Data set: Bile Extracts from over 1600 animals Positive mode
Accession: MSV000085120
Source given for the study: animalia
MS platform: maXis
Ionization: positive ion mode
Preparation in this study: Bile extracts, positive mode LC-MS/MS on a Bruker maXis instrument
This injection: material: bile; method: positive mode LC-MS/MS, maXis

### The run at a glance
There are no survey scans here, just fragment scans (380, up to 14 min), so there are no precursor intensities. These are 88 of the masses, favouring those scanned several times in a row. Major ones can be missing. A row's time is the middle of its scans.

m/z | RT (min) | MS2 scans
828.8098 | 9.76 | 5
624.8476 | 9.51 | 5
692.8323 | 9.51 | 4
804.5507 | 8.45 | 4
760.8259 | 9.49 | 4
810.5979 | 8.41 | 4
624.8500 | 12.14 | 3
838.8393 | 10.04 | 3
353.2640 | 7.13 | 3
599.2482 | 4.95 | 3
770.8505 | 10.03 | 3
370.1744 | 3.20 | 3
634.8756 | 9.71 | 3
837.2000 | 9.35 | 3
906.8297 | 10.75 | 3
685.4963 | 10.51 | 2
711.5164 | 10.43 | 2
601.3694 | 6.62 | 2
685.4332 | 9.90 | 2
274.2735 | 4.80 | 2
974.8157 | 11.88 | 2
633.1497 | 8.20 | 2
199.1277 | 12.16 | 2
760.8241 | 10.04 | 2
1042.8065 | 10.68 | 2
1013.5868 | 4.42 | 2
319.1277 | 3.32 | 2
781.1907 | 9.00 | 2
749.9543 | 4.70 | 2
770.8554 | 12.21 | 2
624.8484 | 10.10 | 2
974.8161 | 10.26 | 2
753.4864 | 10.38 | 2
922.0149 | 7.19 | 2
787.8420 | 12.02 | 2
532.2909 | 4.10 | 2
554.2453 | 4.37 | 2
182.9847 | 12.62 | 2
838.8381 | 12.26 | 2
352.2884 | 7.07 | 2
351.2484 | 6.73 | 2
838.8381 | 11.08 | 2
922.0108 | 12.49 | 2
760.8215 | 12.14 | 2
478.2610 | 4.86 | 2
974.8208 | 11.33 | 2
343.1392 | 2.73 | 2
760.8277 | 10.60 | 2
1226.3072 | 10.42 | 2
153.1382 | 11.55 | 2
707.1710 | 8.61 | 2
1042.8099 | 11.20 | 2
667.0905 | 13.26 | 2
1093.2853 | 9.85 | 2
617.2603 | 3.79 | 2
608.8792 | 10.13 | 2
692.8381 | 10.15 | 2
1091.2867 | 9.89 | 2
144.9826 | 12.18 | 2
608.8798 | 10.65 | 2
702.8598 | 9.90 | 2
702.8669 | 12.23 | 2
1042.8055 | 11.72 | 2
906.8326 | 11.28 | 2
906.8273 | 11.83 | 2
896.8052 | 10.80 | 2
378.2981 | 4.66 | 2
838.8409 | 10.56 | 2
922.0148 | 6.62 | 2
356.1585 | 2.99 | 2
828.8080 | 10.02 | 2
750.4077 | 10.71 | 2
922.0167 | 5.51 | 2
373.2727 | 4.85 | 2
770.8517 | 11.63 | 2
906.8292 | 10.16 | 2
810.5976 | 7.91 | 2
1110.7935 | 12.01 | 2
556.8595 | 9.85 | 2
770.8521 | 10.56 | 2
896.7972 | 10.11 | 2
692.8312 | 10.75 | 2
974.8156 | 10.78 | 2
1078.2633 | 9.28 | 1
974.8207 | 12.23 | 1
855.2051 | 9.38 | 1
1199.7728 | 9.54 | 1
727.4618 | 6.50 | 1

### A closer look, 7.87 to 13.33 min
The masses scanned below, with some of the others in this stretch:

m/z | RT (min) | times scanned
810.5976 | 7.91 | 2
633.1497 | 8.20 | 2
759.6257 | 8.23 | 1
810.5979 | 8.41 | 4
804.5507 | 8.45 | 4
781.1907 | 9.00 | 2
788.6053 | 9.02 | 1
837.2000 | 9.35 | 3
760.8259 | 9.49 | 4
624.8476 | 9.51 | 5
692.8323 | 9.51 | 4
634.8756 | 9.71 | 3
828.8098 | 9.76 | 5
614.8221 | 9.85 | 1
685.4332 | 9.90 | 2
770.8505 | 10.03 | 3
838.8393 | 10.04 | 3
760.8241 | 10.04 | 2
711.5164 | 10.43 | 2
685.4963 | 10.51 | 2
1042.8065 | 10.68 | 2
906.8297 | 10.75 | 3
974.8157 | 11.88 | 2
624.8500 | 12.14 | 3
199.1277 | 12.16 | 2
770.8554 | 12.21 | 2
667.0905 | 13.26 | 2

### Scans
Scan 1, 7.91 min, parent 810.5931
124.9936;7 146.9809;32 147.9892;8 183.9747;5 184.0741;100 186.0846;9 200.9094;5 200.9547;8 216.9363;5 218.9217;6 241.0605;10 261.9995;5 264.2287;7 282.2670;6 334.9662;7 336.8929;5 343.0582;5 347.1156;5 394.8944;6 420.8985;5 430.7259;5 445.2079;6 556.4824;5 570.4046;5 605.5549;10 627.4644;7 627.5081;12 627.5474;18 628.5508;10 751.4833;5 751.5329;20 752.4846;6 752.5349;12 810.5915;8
Tentatively the lipid PC 38:4 (C46H84NO8P, [M+H]+). (p = 0.65).
Peak formulas, by exact mass: 810.5915 C46H85NO8P+ (precursor) | 751.5329 C43H76O8P+ (C3H9N lost) | 605.5549 C39H73O4+ | 556.4824 C33H67NO3P+ | 241.0605 C11H14O4P+

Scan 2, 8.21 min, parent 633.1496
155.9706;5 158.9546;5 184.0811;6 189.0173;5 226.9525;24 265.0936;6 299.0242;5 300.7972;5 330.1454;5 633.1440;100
Reads as siloxane background ion. This scan alone may not settle the call. (p = 0.93)

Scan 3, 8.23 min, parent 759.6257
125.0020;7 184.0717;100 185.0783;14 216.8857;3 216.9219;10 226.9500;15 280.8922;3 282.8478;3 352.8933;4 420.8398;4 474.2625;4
Likely the lipid SM 38:1;O2 (C43H87N2O6P, [M+H]+). (p = 0.82).
Peak formulas, by exact mass: 184.0717 C5H15NO4P+

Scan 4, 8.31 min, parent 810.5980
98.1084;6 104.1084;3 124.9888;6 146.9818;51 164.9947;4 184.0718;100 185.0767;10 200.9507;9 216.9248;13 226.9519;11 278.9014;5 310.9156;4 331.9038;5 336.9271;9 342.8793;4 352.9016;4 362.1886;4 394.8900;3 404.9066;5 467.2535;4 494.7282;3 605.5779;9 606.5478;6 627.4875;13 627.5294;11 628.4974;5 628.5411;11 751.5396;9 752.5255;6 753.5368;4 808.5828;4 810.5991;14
Likely the lipid PC 38:4 (C46H84NO8P, [M+H]+). (p = 0.76).
Peak formulas, by exact mass: 810.5991 C46H85NO8P+ (precursor) | 753.5368 C43H78O8P+ (C3H7N lost) | 752.5255 C42H75NO8P+ (C4H10 lost) | 606.5478 C38H72NO4+ | 467.2535 C25H40O6P+ | 184.0718 C5H15NO4P+

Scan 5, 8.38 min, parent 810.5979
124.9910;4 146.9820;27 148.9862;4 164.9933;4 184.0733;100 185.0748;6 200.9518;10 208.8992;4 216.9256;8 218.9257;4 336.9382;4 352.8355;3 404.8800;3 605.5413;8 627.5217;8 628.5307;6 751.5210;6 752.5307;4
Likely the lipid PC 38:4 (C46H84NO8P, [M+H]+). (p = 0.76).
Peak formulas, by exact mass: 751.5210 C43H76O8P+ (C3H9N lost) | 628.5307 C40H70NO4+ (C6H15O4P lost) | 184.0733 C5H15NO4P+ | 164.9933 C4H6O5P+

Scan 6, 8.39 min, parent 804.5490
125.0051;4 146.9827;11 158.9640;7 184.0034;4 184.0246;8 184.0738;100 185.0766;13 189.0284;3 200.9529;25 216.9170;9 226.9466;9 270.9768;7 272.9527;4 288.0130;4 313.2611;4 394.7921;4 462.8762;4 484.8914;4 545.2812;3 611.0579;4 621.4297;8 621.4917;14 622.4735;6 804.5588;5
Likely the lipid PC 38:7 (C46H78NO8P, [M+H]+). (p = 0.73).
Peak formulas, by exact mass: 804.5588 C46H79NO8P+ (precursor) | 621.4917 C41H65O4+ (C5H14NO4P lost) | 184.0246 C7H6NO5+ | 146.9827 C4H4O4P+

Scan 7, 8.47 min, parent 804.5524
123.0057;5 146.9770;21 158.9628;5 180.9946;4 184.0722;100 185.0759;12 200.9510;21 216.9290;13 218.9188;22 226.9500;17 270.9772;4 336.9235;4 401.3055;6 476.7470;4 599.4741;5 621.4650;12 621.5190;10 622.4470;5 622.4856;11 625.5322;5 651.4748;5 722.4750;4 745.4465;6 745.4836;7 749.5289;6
Ion C46H79NO8P+, likely [M+H]+ of C46H78NO8P; structure open. (p = 0.76). Class: Glycerophospholipids.
Peak formulas, by exact mass: 745.4836 C43H70O8P+ (C3H9N lost) | 722.4750 C40H69NO8P+ (C6H10 lost) | 401.3055 C26H41O3+ | 184.0722 C5H15NO4P+

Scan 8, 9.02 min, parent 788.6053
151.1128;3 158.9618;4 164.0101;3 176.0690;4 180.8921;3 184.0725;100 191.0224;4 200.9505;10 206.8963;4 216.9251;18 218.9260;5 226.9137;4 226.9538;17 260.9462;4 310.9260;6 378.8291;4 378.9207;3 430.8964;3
Ion formula probably C44H85NO8P+. What was isolated is the M+2 isotope of that ion. (p = 0.77)

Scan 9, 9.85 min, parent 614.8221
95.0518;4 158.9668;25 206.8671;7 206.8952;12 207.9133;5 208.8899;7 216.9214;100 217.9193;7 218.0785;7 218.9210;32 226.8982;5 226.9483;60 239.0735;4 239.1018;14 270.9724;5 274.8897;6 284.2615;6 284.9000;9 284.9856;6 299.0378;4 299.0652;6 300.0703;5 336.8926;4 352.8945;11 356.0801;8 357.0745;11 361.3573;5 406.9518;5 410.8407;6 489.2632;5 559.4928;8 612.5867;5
Reads as inorganic or metal-containing ion. This scan alone may not settle the call. (p = 0.78)

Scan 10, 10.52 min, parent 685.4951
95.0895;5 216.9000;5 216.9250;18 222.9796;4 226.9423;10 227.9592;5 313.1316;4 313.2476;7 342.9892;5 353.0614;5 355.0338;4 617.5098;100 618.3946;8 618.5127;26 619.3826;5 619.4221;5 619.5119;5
Reads as inorganic or metal-containing ion. This scan alone may not settle the call. (p = 0.65)

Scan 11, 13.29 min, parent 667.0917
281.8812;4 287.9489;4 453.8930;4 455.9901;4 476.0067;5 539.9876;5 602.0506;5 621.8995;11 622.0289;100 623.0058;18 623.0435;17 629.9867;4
No formula scored well. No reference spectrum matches.

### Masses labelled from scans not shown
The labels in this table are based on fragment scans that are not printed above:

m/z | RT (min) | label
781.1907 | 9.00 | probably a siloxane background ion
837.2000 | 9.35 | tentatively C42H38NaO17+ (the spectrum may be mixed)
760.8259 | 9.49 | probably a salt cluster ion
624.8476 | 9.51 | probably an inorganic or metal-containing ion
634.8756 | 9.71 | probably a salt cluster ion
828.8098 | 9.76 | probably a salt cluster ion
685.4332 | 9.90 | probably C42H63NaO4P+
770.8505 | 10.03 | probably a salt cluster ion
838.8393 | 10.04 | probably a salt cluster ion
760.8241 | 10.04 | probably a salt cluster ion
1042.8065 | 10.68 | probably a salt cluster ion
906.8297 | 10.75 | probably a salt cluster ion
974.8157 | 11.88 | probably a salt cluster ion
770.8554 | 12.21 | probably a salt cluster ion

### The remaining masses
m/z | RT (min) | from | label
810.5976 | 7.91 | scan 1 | tentatively PC 38:4, C46H84NO8P [M+H]+
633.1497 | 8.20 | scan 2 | probably a siloxane background ion
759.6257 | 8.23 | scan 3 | likely SM 38:1;O2, C43H87N2O6P [M+H]+
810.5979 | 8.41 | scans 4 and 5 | likely PC 38:4, C46H84NO8P [M+H]+
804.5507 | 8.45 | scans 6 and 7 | likely PC 38:7, C46H78NO8P [M+H]+
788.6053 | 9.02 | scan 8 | perhaps an isotope peak of C44H85NO8P+
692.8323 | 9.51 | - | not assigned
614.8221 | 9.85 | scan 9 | probably an inorganic or metal-containing ion
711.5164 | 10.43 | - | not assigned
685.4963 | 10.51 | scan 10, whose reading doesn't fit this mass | not assigned
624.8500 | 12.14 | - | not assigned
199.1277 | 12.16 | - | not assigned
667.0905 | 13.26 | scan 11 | not assigned